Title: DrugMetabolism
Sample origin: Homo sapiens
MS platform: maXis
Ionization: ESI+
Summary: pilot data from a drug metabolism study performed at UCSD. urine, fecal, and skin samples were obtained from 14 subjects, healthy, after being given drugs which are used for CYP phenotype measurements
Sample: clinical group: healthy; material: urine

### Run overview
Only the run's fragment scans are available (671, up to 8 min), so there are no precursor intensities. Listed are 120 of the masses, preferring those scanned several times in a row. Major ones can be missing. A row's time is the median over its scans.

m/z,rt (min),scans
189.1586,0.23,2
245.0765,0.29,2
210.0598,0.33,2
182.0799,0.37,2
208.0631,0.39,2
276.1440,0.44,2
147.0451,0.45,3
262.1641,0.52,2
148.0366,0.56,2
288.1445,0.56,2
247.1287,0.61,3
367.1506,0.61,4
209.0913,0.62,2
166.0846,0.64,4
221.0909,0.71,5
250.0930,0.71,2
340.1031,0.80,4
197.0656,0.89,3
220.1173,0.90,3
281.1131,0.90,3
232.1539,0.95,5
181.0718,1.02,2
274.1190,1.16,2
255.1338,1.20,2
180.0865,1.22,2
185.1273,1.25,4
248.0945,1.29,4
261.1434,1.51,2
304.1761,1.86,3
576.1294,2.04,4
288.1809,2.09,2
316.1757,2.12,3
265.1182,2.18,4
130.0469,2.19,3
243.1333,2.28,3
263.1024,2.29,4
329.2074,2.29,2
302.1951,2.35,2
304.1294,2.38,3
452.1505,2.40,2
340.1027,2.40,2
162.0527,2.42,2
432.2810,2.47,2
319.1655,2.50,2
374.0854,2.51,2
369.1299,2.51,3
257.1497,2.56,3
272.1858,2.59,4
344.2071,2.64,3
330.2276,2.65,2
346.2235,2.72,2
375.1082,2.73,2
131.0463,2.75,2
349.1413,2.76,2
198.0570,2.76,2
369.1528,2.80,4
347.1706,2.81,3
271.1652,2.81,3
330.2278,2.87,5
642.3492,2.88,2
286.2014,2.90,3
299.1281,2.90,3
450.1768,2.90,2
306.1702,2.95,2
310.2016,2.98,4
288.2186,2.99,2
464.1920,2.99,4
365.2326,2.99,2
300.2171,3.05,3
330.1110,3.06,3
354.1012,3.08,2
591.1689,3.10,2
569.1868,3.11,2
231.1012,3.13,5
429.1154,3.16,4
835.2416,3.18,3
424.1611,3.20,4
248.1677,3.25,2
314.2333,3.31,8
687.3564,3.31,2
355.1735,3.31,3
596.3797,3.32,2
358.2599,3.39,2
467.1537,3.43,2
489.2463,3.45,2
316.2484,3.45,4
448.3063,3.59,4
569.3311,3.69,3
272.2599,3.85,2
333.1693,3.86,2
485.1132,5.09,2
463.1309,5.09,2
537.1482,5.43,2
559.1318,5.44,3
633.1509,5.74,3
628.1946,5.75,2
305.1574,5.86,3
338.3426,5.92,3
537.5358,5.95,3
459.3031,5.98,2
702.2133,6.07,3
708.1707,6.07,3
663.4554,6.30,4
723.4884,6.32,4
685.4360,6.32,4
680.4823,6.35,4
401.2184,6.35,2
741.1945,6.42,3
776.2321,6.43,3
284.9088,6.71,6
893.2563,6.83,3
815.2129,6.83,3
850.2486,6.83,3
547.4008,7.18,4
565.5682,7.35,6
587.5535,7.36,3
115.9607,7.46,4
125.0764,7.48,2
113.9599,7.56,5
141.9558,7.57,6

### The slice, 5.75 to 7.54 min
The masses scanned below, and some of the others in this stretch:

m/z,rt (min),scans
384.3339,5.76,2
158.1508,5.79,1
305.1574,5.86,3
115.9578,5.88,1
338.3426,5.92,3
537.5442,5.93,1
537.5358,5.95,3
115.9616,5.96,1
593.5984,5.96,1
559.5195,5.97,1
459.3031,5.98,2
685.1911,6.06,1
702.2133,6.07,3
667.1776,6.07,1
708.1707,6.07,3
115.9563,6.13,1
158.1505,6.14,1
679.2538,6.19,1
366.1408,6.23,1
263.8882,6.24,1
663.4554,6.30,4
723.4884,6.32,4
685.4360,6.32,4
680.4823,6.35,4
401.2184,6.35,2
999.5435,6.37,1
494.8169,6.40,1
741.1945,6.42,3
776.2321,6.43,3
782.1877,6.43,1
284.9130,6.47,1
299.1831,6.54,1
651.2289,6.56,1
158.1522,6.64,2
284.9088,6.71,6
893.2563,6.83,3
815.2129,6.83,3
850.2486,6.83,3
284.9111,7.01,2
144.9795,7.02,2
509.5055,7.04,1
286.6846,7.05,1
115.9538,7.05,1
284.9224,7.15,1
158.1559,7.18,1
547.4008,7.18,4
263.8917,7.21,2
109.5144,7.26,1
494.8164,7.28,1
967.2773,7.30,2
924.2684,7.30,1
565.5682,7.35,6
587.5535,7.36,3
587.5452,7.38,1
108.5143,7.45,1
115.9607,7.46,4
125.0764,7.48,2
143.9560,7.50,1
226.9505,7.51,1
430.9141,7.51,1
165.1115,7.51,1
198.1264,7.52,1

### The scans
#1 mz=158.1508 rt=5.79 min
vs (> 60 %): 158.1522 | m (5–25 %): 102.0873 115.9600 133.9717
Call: Likely inorganic or metal-containing ion. A better scan would help confirm this.

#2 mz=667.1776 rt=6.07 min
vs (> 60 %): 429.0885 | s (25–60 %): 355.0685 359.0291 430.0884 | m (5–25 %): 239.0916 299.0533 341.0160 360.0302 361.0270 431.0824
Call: Likely siloxane background ion.

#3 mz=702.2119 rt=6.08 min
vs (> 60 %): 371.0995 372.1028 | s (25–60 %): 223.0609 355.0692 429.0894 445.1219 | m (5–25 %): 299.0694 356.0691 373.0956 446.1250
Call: Likely siloxane background ion.

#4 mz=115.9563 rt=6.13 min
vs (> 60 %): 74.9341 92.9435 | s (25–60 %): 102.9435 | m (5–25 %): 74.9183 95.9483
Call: Likely inorganic or metal-containing ion. A better scan would help confirm this.

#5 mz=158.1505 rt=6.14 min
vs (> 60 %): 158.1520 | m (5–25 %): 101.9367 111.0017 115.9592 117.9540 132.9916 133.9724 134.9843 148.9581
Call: Likely inorganic or metal-containing ion. A better scan would help confirm this.

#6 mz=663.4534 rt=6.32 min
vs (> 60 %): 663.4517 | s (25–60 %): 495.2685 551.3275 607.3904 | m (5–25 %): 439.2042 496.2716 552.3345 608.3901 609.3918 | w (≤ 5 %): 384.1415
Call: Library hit: Tris(2,4-di-tert-butylphenyl)phosphate; C42H63O4P; [M+H]+; CC(C)(C)c1ccc(OP(=O)(Oc2ccc(C(C)(C)C)cc2C(C)(C)C)Oc2ccc(C(C)(C)C)cc2C(C)(C)C)c(C(C)(C)C)c1.
Peak assignments: 663.4517 precursor; 607.3904 C38H56O4P+ loss of C4H8; 551.3275 C34H48O4P+; 495.2685 C30H40O4P+; 439.2042 C26H32O4P+

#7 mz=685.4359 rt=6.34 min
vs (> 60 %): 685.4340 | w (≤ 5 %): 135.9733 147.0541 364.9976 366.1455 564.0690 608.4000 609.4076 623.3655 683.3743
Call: Appears at about the same time as scan 6, and the two masses fit one molecule, C42H63O4P, as [M+H]+ there and [M+Na]+ here. The ion is then C42H63NaO4P+.

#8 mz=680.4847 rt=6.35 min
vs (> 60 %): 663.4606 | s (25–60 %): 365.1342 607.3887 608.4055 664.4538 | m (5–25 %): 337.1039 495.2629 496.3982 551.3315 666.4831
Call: Comes out with scan 6, and the two masses fit one molecule, C42H63O4P, as [M+H]+ there and [M+NH4]+ here. That would make the ion C42H67NO4P+.

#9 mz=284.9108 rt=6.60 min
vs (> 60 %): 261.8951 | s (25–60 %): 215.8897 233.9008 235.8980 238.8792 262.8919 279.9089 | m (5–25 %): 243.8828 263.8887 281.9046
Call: Likely inorganic or metal-containing ion.

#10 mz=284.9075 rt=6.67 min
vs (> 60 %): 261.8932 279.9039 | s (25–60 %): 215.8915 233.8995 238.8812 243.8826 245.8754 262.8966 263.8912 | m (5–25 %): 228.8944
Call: Likely inorganic or metal-containing ion.

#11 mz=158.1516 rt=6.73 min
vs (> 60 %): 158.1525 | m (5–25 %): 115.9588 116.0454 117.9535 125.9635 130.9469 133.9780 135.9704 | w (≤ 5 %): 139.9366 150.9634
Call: Likely inorganic or metal-containing ion. A better scan would help confirm this.

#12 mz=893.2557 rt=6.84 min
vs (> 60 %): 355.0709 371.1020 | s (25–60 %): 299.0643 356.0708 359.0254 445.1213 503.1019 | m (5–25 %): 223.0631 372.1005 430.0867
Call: Likely siloxane background ion. A better scan would help confirm this.

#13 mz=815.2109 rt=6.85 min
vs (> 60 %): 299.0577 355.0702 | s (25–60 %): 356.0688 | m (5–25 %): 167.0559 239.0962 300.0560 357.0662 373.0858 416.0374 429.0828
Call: Likely siloxane background ion. A better scan would help confirm this.

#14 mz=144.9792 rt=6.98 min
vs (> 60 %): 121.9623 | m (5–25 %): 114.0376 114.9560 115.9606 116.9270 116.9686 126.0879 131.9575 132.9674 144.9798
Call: Likely inorganic or metal-containing ion.

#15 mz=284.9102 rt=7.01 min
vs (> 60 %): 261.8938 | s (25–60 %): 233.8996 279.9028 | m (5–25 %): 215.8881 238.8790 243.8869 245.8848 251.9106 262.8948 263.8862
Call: Likely inorganic or metal-containing ion.

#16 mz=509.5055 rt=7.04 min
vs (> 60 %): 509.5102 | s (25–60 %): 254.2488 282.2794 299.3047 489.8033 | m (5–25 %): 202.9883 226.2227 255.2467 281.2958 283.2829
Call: Ranked ion formulas (unconfirmed): C32H65N2O2+ 0.11. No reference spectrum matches.

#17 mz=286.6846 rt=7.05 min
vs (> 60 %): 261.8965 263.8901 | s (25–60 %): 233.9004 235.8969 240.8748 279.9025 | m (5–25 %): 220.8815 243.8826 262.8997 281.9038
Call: Likely inorganic or metal-containing ion.

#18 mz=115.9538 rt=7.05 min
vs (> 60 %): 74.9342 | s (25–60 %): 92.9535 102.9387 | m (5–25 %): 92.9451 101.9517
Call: Likely inorganic or metal-containing ion. A better scan would help confirm this.

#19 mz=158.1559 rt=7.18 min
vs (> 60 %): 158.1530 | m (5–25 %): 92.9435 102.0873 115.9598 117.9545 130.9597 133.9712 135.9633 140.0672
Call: Likely inorganic or metal-containing ion. A better scan would help confirm this.

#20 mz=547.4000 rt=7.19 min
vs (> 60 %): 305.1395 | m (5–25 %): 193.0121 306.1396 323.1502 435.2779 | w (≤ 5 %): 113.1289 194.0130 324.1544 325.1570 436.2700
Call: Likely formula C33H54O6 ([M+H]+, ion C33H55O6+). Likely class: Benzene and substituted derivatives.
Peak assignments: 323.1502 C17H23O6+; 305.1395 C17H21O5+; 193.0121 C9H5O5+

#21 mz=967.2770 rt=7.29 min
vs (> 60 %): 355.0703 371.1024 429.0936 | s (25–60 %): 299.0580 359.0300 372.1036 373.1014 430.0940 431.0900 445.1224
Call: Likely siloxane background ion. A better scan would help confirm this.

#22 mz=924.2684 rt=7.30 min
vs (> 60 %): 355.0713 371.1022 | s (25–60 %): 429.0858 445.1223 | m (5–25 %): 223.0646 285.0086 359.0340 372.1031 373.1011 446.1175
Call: Likely siloxane background ion. A better scan would help confirm this.

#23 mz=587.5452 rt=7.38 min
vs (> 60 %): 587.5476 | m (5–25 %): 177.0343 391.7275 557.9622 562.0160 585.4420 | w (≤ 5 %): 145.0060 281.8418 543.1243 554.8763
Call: The ion is C36H72N2NaO2+. This ion alone may not settle the call.

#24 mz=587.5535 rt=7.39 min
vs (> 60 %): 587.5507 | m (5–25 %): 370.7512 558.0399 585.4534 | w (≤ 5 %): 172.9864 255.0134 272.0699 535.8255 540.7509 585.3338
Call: The ion is C36H72N2NaO2+. This ion alone may not settle the call.

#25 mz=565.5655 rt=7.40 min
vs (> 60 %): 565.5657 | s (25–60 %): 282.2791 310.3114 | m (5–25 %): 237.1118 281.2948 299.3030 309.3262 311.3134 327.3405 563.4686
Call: Likely N-[2-(hexadecanoylamino)ethyl]octadecanamide, CCCCCCCCCCCCCCCCCC(=O)NCCNC(=O)CCCCCCCCCCCCCCC or a close isomer (C36H72N2O2, [M+H]+).
Peak assignments: 565.5657 precursor; 310.3114 C20H40NO+; 309.3262 C20H41N2+; 299.3030 C18H39N2O+; 282.2791 C18H36NO+; 281.2948 C18H37N2+

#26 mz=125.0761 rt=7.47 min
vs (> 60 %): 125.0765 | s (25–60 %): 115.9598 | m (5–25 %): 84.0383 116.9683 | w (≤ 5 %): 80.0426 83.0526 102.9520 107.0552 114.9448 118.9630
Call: Likely inorganic or metal-containing ion.

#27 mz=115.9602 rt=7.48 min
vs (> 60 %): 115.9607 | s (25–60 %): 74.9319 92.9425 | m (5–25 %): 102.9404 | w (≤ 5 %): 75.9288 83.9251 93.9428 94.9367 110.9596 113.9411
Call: Likely inorganic or metal-containing ion.

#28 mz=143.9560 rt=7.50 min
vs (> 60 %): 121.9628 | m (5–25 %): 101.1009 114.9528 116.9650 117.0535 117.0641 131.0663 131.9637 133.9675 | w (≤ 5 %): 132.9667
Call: Formula: undetermined. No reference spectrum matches.

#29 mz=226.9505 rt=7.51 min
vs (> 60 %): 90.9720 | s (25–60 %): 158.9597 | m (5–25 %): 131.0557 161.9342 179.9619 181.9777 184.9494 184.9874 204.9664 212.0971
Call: Likely salt cluster ion.

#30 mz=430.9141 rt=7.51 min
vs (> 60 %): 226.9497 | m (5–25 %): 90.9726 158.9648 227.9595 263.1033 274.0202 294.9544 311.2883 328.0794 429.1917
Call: Likely salt cluster ion.

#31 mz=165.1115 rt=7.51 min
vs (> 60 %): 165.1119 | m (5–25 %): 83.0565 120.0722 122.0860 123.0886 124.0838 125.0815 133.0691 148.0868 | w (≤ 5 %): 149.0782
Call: Ion formula probably C8H13N4+. A better scan would help confirm this.

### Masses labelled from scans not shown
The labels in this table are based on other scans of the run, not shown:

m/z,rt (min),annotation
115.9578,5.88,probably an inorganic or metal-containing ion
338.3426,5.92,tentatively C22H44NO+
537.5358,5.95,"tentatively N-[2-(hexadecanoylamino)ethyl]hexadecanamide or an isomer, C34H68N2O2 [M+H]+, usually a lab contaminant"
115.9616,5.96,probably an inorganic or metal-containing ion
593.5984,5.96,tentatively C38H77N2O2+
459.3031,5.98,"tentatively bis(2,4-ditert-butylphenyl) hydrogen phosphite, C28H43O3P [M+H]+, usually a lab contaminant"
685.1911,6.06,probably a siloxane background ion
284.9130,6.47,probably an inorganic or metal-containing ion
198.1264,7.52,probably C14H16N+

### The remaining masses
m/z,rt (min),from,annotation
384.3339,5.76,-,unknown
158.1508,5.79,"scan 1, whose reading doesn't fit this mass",unknown
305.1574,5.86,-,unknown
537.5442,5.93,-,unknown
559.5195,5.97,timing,"probably [M+Na]+ of the molecule that gives 537.5358 (tentatively N-[2-(hexadecanoylamino)ethyl]hexadecanamide or an isomer), usually a lab contaminant"
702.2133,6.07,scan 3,probably a siloxane background ion
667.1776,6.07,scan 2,probably a siloxane background ion
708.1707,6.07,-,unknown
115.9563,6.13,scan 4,probably an inorganic or metal-containing ion
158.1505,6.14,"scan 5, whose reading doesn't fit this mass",unknown
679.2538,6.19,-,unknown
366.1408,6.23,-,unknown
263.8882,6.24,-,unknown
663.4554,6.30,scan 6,"putatively Tris(2,4-di-tert-butylphenyl)phosphate, C42H63O4P [M+H]+, usually a lab contaminant"
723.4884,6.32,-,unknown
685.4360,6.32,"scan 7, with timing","probably [M+Na]+ of the molecule that gives 663.4554 (putatively Tris(2,4-di-tert-butylphenyl)phosphate), usually a lab contaminant"
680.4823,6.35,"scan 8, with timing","probably [M+NH4]+ of the molecule that gives 663.4554 (putatively Tris(2,4-di-tert-butylphenyl)phosphate), usually a lab contaminant"
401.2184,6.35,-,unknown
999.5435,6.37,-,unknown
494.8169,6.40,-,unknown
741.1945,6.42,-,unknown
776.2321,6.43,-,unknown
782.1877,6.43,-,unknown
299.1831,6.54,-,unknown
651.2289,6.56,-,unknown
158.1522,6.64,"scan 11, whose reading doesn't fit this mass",unknown
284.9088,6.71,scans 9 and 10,probably an inorganic or metal-containing ion
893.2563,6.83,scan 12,probably a siloxane background ion
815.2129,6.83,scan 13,probably a siloxane background ion
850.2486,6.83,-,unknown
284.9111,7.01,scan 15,probably an inorganic or metal-containing ion
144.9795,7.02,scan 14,probably an inorganic or metal-containing ion
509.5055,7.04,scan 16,unknown
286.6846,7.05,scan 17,probably an inorganic or metal-containing ion
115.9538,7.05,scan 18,probably an inorganic or metal-containing ion
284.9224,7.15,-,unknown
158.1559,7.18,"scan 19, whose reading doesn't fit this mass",unknown
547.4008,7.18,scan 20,probably C33H54O6 [M+H]+
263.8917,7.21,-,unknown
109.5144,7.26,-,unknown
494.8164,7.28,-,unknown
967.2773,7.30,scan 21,probably a siloxane background ion
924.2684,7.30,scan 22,probably a siloxane background ion
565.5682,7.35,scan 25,"likely N-[2-(hexadecanoylamino)ethyl]octadecanamide or an isomer, C36H72N2O2 [M+H]+, usually a lab contaminant"
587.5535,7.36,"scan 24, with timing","probably [M+Na]+ of the molecule that gives 565.5682 (likely N-[2-(hexadecanoylamino)ethyl]octadecanamide or an isomer), usually a lab contaminant"
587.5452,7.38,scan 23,probably C36H72N2NaO2+
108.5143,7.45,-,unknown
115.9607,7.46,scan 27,probably an inorganic or metal-containing ion
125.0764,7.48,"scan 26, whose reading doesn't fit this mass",unknown
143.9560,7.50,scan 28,unknown
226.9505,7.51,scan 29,probably a salt cluster ion
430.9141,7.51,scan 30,probably a salt cluster ion
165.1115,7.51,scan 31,tentatively C8H13N4+

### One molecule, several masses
- At 5.95 min, 2 masses probably come from one molecule, tentatively N-[2-(hexadecanoylamino)ethyl]hexadecanamide or an isomer (C34H68N2O2), usually a lab contaminant: 537.5358 [M+H]+ and 559.5195 [M+Na]+.
- At 6.30 min, 3 masses probably come from one molecule, putatively Tris(2,4-di-tert-butylphenyl)phosphate (C42H63O4P), usually a lab contaminant: 663.4554 [M+H]+, 685.4360 [M+Na]+ and 680.4823 [M+NH4]+.
- At 7.35 min, 2 masses probably come from one molecule, likely N-[2-(hexadecanoylamino)ethyl]octadecanamide or an isomer (C36H72N2O2), usually a lab contaminant: 565.5682 [M+H]+ and 587.5535 [M+Na]+.